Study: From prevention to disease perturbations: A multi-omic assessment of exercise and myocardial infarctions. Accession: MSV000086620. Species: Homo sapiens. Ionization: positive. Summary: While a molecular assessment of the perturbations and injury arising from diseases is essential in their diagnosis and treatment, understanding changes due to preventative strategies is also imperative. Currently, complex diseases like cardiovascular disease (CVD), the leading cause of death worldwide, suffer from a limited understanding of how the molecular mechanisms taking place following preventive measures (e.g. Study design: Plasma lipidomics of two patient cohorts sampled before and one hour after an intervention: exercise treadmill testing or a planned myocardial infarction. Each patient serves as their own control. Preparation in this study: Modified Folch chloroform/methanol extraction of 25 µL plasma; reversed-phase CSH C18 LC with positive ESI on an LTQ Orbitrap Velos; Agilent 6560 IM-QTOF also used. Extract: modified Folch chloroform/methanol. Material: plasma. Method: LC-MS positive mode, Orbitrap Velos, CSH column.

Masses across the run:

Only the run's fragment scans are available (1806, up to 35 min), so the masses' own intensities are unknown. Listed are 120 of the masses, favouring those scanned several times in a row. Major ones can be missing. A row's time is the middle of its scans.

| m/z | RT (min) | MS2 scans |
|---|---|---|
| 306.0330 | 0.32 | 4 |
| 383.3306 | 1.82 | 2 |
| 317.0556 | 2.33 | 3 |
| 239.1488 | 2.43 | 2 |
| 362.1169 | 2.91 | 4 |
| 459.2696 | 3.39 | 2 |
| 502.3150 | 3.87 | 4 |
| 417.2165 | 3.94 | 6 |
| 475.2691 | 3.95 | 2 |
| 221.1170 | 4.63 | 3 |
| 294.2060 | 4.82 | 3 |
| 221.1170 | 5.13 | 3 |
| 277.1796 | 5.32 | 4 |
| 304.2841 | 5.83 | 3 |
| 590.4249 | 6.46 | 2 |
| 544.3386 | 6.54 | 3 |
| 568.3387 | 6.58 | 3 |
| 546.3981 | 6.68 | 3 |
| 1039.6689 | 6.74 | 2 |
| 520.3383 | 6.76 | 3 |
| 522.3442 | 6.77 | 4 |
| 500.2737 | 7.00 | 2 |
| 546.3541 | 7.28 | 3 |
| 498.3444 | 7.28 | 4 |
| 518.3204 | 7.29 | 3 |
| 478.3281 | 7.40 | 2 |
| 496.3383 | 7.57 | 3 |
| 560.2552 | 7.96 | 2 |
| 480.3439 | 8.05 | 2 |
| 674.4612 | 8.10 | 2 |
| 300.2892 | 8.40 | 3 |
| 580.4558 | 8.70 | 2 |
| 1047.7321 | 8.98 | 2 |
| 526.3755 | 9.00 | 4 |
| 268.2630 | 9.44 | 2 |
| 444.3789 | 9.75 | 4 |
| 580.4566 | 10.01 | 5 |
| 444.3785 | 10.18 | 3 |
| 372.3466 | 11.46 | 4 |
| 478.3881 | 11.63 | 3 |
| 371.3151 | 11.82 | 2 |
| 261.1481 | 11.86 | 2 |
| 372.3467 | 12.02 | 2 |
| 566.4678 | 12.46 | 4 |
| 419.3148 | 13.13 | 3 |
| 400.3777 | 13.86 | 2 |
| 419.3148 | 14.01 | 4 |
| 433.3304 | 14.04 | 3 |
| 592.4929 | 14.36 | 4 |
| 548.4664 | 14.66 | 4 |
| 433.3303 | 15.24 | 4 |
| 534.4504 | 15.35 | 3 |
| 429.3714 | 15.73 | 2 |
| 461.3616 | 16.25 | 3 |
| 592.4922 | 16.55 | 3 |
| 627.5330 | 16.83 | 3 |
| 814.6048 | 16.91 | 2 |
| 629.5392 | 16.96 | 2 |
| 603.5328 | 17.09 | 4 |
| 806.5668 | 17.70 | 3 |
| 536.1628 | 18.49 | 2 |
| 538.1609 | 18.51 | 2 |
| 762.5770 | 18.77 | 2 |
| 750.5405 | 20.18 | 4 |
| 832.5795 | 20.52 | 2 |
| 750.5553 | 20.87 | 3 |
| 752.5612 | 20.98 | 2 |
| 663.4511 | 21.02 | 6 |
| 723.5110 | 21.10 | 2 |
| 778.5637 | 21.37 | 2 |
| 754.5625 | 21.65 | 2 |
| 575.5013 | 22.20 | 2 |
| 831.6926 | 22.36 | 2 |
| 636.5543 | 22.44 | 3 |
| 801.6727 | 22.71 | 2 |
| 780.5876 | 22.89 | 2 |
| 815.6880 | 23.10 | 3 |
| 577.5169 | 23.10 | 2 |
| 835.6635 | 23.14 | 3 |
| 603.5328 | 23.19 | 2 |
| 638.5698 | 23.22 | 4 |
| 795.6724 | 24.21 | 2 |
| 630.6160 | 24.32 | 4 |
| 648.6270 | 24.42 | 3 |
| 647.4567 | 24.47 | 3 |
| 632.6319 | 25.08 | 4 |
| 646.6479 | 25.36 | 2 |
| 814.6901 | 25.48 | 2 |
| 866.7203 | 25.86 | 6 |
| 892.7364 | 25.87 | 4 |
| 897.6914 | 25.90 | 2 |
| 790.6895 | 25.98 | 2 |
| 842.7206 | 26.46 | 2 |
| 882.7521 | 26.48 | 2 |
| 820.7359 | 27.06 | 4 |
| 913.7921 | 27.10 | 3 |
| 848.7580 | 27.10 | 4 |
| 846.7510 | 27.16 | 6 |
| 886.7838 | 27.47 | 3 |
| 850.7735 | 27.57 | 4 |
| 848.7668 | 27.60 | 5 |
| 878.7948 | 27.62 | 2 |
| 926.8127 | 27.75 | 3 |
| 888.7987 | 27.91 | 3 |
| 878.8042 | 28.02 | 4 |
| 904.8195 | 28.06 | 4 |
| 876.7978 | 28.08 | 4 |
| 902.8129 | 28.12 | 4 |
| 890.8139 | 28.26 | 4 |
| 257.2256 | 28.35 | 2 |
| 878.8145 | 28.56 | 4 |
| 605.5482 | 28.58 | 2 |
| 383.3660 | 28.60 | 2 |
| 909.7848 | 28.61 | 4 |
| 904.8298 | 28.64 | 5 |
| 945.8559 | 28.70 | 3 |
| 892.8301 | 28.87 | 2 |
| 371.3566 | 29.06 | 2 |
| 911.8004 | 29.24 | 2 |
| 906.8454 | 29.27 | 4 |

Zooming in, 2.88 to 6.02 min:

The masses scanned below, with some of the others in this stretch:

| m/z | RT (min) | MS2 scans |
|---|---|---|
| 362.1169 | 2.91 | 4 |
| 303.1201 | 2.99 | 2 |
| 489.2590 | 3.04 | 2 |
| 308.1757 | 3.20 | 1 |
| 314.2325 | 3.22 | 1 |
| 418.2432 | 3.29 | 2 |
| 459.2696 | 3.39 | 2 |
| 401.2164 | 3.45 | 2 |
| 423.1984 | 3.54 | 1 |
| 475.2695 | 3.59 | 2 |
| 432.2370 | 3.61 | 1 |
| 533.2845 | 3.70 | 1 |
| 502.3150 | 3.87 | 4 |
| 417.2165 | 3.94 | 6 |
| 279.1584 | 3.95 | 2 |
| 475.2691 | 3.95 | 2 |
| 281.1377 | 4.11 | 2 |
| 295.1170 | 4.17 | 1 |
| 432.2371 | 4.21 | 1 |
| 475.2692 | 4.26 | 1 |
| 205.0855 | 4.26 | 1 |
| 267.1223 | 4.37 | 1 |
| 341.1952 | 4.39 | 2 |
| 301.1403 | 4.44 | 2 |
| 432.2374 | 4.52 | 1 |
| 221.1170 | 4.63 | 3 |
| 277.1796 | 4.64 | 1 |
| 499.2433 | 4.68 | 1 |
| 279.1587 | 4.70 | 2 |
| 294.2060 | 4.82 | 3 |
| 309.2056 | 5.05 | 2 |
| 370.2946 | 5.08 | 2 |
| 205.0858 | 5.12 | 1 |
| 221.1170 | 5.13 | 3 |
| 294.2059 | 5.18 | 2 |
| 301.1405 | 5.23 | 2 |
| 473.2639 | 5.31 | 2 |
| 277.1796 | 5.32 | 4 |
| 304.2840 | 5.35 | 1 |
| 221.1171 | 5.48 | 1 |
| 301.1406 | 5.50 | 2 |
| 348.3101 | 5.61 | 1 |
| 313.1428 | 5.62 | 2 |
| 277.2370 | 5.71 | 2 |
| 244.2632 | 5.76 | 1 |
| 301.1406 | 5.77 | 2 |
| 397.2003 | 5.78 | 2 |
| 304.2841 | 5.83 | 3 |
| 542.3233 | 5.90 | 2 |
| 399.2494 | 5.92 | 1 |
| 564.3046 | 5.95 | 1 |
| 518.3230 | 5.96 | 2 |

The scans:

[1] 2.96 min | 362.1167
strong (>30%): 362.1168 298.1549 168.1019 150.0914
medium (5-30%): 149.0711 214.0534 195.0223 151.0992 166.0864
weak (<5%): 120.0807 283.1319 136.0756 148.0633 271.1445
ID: Formula C17H19N3O4S, ion [M+H]+. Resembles Omeprazole sulfone (COc1ccc2[nH]c(S(=O)(=O)Cc3ncc(C)c(OC)c3C)nc2c1) but not peak for peak; possibly an isomer. Compound class: Organoheterocyclic compounds > Benzimidazoles.
Peak formulas, by exact mass:
  120.0807 C8H10N+
  136.0756 C8H10NO+
  149.0711 C8H9N2O+
  150.0914 C9H12NO+
  151.0992 C9H13NO+•
  166.0864 C9H12NO2+ (loss of C8H8N2O2S)
  168.1019 C9H14NO2+ (loss of C8H6N2O2S)
  214.0534 C9H12NO3S+ (loss of C8H8N2O)
  298.1549 C17H20N3O2+ (loss of O2S)
  362.1168 C17H20N3O4S+ precursor

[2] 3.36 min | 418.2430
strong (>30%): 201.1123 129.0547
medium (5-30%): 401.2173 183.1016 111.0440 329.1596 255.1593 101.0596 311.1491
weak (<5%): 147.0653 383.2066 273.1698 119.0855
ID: Formula C20H32O8, ion [M+NH4]+. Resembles (AA-BD)2 cylic (O=C1CCCCC(=O)OCCCCOC(=O)CCCCC(=O)OCCCCO1) but not peak for peak; possibly an isomer.
Peak formulas, by exact mass:
  101.0596 C5H9O2+
  111.0440 C6H7O2+
  129.0547 C6H9O3+
  147.0653 C6H11O4+
  183.1016 C10H15O3+
  201.1123 C10H17O4+
  255.1593 C14H23O4+ (loss of C6H13NO4)
  401.2173 C20H33O8+ (loss of NH3)

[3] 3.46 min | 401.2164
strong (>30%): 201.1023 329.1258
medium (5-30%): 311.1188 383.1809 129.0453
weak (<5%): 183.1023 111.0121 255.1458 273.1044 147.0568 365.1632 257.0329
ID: Ion formula C20H33O8+; adduct and structure open. A better scan would help confirm this. Some main peaks are unassigned, so the spectrum may be mixed.

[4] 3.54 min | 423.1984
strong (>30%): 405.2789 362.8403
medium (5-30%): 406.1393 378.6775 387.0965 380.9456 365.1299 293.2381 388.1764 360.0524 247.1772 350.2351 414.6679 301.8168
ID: Tentative composition C20H32NaO8+. This ion alone may not settle the call. Some main peaks are unassigned, so the spectrum may be mixed.

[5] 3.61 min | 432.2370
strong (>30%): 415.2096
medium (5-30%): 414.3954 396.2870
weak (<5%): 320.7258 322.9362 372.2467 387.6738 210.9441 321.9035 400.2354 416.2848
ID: Tentative composition C24H34NO6+. Confidence 0.66.
Peak formulas, by exact mass:
  415.2096 C24H31O6+ (loss of NH3)

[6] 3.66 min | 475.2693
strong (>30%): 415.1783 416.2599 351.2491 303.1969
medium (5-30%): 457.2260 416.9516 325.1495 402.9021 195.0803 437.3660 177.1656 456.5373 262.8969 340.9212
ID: Tentative composition C28H35N4O3+. A better scan would help confirm this.

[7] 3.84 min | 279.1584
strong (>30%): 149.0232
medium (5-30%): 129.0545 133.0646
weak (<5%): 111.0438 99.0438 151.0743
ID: Likely formula C16H22O4 ([M+H]+, ion C16H23O4+). Confidence 0.95. Likely class: Benzene and substituted derivatives.
Peak formulas, by exact mass:
  111.0438 C6H7O2+ (loss of C10H16O2)
  129.0545 C6H9O3+ (loss of C10H14O)
  133.0646 C9H9O+ (loss of C7H14O3)
  149.0232 C8H5O3+ (loss of C8H18O)
Chance of each structure for C16H22O4 [M+H]+:
  Diisobutyl phthalate, CC(C)COC(=O)c1ccccc1C(=O)OCC(C)C, p=0.18
  Octyl hydrogen phthalate, CCCCCCCCOC(=O)c1ccccc1C(=O)O, p=0.05
  Dibutyl phthalate, CCCCOC(=O)c1ccccc1C(=O)OCCCC, p=0.05
  other, p=0.72

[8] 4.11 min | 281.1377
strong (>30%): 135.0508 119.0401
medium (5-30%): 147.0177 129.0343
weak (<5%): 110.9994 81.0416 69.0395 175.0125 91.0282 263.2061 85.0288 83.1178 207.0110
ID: Ion formula C15H21O5+; adduct and structure open. A better scan would help confirm this. Some main peaks are unassigned, so the spectrum may be mixed.

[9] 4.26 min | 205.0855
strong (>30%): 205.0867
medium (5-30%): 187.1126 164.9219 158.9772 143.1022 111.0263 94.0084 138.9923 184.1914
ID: Tentative composition C12H13O3+. A better scan would help confirm this.

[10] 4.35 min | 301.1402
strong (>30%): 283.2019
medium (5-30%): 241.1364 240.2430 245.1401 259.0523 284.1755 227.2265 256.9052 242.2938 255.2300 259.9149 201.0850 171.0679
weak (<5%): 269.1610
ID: Tentative composition C16H22NaO4+. A better scan would help confirm this.

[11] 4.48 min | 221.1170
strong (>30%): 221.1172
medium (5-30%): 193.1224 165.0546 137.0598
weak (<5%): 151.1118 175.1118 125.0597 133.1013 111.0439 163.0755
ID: Ion formula C13H17O3+; adduct and structure open. Confidence 1.00.
Peak formulas, by exact mass:
  125.0597 C7H9O2+ (loss of C6H8O)
  133.1013 C10H13+ (loss of C3H4O3)
  137.0598 C8H9O2+ (loss of C5H8O)
  151.1118 C10H15O+ (loss of C3H2O2)
  165.0546 C9H9O3+ (loss of C4H8)
  175.1118 C12H15O+ (loss of CH2O2)
  193.1224 C12H17O2+ (loss of CO)
  221.1172 C13H17O3+ precursor

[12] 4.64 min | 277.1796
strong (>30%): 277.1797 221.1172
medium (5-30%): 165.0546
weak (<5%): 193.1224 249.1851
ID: Likely formula C17H24O3 ([M+H]+, ion C17H25O3+). Confidence 0.82.
Peak formulas, by exact mass:
  165.0546 C9H9O3+ (loss of C8H16)
  193.1224 C12H17O2+ (loss of C5H8O)
  221.1172 C13H17O3+ (loss of C4H8)
  277.1797 C17H25O3+ precursor

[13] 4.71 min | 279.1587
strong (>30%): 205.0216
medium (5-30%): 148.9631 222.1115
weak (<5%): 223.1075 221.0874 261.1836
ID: Tentative composition C16H23O4+. A better scan would help confirm this. Some main peaks are unassigned, so the spectrum may be mixed.

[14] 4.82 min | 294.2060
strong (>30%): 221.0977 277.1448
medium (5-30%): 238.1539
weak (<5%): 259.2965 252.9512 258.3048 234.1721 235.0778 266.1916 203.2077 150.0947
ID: Ion formula C17H28NO3+; adduct and structure open. A better scan would help confirm this. Some main peaks are unassigned, so the spectrum may be mixed.

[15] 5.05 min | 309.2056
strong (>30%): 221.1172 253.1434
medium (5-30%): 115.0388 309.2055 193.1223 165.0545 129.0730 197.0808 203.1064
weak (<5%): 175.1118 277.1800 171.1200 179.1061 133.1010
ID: Ion formula C18H29O4+; adduct and structure open. Confidence 0.99.
Peak formulas, by exact mass:
  115.0388 C5H7O3+ (loss of C13H22O)
  165.0545 C9H9O3+ (loss of C9H20O)
  175.1118 C12H15O+ (loss of C6H14O3)
  193.1223 C12H17O2+ (loss of C6H12O2)
  197.0808 C10H13O4+ (loss of C8H16)
  221.1172 C13H17O3+ (loss of C5H12O)
  253.1434 C14H21O4+ (loss of C4H8)
  277.1800 C17H25O3+ (loss of CH4O)
  309.2055 C18H29O4+ precursor

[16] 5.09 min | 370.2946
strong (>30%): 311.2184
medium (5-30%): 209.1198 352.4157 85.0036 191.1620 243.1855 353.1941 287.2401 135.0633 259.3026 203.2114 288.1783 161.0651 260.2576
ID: Tentative composition C21H40NO4+. Some main peaks are unassigned, so the spectrum may be mixed.

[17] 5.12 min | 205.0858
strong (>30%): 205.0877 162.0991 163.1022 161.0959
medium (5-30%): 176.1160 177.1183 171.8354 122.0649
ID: Tentative composition C12H13O3+. A better scan would help confirm this.

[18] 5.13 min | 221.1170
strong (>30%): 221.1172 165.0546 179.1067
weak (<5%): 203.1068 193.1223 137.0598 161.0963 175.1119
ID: Ion formula C13H17O3+; adduct and structure open. Confidence 1.00.
Peak formulas, by exact mass:
  165.0546 C9H9O3+ (loss of C4H8)
  179.1067 C11H15O2+ (loss of C2H2O)
  193.1223 C12H17O2+ (loss of CO)
  203.1068 C13H15O2+ (loss of H2O)
  221.1172 C13H17O3+ precursor

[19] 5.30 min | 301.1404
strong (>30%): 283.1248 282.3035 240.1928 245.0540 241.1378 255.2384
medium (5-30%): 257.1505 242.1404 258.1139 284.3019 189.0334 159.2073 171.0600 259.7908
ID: Tentative composition C16H22NaO4+. This ion alone may not settle the call.

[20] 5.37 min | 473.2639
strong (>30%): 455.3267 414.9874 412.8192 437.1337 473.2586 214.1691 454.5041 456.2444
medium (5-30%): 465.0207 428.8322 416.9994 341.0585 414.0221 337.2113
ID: Tentative composition C26H37N2O6+. A better scan would help confirm this. Some main peaks are unassigned, so the spectrum may be mixed.

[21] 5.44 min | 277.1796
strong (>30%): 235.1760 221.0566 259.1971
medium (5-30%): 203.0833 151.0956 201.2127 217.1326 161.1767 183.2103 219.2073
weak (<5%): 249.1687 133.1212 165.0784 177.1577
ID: Ion formula C17H25O3+; adduct and structure open. A better scan would help confirm this. Some main peaks are unassigned, so the spectrum may be mixed.

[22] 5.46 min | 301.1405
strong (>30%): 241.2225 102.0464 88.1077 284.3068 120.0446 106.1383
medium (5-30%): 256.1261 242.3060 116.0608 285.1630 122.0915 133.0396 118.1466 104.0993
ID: Tentative composition C16H22NaO4+. A better scan would help confirm this.

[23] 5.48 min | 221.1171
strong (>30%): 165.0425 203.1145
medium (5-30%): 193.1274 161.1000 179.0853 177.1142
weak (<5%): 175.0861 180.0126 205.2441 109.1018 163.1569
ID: Ion formula C13H17O3+; adduct and structure open. A better scan would help confirm this. Some main peaks are unassigned, so the spectrum may be mixed.

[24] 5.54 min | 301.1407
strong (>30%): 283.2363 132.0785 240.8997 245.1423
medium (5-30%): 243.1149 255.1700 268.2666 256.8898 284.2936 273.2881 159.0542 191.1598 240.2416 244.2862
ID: Tentative composition C16H22NaO4+. A better scan would help confirm this.

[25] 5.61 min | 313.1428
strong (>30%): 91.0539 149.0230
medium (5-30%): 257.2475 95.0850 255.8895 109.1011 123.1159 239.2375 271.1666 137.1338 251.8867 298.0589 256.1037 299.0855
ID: [M+H]+ of C19H20O4; a weak lead is Benzyl butyl phthalate, CCCCOC(=O)c1ccccc1C(=O)OCc1ccccc1 or something close to it. Confidence 0.51. Likely class: Benzene and substituted derivatives.
Peak formulas, by exact mass:
  91.0539 C7H7+
  95.0850 C7H11+
  109.1011 C8H13+
  123.1159 C9H15+ (loss of C10H6O4)
  149.0230 C8H5O3+ (loss of C11H16O)

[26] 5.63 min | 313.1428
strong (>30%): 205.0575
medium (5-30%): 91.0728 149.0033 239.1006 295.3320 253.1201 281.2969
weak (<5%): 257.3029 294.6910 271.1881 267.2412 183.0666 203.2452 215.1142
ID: Tentative composition C19H21O4+. A better scan would help confirm this. Some main peaks are unassigned, so the spectrum may be mixed.

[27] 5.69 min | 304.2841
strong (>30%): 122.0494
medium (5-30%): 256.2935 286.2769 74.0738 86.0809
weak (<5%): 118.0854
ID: Tentative composition C17H38NO3+. A better scan would help confirm this. Some main peaks are unassigned, so the spectrum may be mixed.

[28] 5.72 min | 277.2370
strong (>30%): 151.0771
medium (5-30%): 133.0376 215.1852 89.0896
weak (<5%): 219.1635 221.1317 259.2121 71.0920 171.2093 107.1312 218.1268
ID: Ion formula C15H33O4+; adduct and structure open. A better scan would help confirm this. Some main peaks are unassigned, so the spectrum may be mixed.

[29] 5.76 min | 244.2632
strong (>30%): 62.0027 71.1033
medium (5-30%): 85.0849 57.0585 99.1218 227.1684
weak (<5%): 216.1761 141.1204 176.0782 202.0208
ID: Tentative composition C15H34NO+.

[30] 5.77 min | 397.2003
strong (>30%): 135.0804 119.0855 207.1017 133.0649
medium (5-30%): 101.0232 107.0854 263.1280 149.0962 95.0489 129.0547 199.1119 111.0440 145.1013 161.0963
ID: Tentative composition C24H29O5+. Confidence 0.58.
Peak formulas, by exact mass:
  95.0489 C6H7O+
  101.0232 C4H5O3+
  107.0854 C8H11+
  111.0440 C6H7O2+
  119.0855 C9H11+
  129.0547 C6H9O3+
  133.0649 C9H9O+
  135.0804 C9H11O+
  145.1013 C11H13+
  149.0962 C10H13O+
  161.0963 C11H13O+
  199.1119 C14H15O+ (loss of C10H14O4)
  207.1017 C12H15O3+ (loss of C12H14O2)
  263.1280 C15H19O4+ (loss of C9H10O)
Chance of each structure for C24H30O6 [M+H-H2O]+:
  Dimethyldibenzylidene sorbitol, Cc1ccc(C2OC3COC(c4ccc(C)c(C)c4)OC3C(C(O)CO)O2)cc1C, p=0.10
  Cc1cc(C)cc(C2OC3COC(c4cc(C)cc(C)c4)OC3C(C(O)CO)O2)c1, p=0.03
  other, p=0.87

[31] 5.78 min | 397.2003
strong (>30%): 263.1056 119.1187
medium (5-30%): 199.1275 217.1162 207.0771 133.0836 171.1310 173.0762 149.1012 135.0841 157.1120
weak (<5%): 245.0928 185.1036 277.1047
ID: Tentative composition C24H29O5+. Confidence 0.54.
Peak formulas, by exact mass:
  263.1056 C18H15O2+ (loss of C6H14O3)

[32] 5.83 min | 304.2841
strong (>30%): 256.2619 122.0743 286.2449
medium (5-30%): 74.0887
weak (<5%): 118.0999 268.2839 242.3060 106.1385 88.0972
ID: Tentative composition C17H38NO3+. A better scan would help confirm this.

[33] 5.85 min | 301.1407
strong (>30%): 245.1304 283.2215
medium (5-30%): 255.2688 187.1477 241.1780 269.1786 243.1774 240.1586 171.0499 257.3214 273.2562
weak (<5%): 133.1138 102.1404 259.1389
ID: Tentative composition C16H22NaO4+. A better scan would help confirm this.

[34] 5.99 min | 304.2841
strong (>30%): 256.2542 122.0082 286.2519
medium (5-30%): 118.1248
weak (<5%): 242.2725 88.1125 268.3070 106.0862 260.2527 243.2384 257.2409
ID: Tentative composition C17H38NO3+. A better scan would help confirm this. Some main peaks are unassigned, so the spectrum may be mixed.

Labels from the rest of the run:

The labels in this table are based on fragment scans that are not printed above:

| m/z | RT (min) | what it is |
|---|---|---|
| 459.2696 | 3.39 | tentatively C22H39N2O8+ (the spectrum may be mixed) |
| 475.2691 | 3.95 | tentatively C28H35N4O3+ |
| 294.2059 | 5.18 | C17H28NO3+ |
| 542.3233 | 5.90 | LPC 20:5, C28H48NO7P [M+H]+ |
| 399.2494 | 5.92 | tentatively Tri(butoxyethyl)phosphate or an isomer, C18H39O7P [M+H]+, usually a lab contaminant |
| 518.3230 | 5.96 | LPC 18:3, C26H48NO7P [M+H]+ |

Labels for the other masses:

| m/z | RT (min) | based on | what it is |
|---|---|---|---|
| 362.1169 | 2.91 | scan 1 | tentatively Omeprazole sulfone or an isomer, C17H19N3O4S [M+H]+ |
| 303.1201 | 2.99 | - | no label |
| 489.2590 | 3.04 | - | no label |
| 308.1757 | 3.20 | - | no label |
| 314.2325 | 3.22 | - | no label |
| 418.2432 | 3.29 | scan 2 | tentatively (AA-BD)2 cylic or an isomer, C20H32O8 [M+NH4]+, usually a lab contaminant |
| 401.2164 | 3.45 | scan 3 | probably C20H33O8+ (the spectrum may be mixed) |
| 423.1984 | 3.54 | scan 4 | tentatively C20H32NaO8+ (the spectrum may be mixed) |
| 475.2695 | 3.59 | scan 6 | tentatively C28H35N4O3+ |
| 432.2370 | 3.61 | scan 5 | tentatively C24H34NO6+ |
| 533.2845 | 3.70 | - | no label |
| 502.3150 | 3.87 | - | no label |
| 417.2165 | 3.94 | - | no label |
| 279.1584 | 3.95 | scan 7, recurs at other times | probably C16H22O4 [M+H]+ (perhaps background, or a peak's tail) |
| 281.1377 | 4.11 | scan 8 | probably C15H21O5+ (the spectrum may be mixed) |
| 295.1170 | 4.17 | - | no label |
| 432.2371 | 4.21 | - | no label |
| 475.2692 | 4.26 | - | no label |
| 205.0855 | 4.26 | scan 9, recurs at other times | tentatively C12H13O3+ (perhaps background, or a peak's tail) |
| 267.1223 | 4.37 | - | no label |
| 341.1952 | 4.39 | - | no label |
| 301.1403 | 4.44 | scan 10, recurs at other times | tentatively C16H22NaO4+ (perhaps background, or a peak's tail) |
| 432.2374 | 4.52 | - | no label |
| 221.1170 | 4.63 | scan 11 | C13H17O3+ |
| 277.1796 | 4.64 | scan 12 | probably C17H24O3 [M+H]+ |
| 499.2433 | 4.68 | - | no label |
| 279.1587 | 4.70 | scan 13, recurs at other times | tentatively C16H23O4+ (the spectrum may be mixed) (perhaps background, or a peak's tail) |
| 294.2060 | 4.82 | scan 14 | probably C17H28NO3+ (the spectrum may be mixed) |
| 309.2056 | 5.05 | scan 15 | C18H29O4+ |
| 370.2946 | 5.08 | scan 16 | tentatively C21H40NO4+ (the spectrum may be mixed) |
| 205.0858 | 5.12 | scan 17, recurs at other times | tentatively C12H13O3+ (perhaps background, or a peak's tail) |
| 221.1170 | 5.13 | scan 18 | C13H17O3+ |
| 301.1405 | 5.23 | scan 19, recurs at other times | tentatively C16H22NaO4+ (perhaps background, or a peak's tail) |
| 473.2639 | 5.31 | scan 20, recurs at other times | tentatively C26H37N2O6+ (the spectrum may be mixed) (perhaps background, or a peak's tail) |
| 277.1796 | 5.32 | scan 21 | probably C17H25O3+ (the spectrum may be mixed) |
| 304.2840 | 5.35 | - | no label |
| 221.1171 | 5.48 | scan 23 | probably C13H17O3+ (the spectrum may be mixed) |
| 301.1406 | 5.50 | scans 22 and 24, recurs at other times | tentatively C16H22NaO4+ (perhaps background, or a peak's tail) |
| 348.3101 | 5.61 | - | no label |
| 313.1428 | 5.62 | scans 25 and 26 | tentatively Benzyl butyl phthalate or an isomer, C19H20O4 [M+H]+, usually a lab contaminant |
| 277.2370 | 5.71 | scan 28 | probably C15H33O4+ (the spectrum may be mixed) |
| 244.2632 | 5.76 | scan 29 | tentatively C15H34NO+ |
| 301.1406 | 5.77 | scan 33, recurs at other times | tentatively C16H22NaO4+ (perhaps background, or a peak's tail) |
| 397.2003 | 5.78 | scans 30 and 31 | tentatively C24H29O5+ |
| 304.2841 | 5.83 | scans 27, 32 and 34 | tentatively C17H38NO3+ (the spectrum may be mixed) |
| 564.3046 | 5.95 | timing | probably [M+Na]+ of the molecule that gives 542.3233 (LPC 20:5) |

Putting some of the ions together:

- At 5.90 min, 2 masses probably come from one molecule, LPC 20:5 (C28H48NO7P): 542.3233 [M+H]+ and 564.3046 [M+Na]+.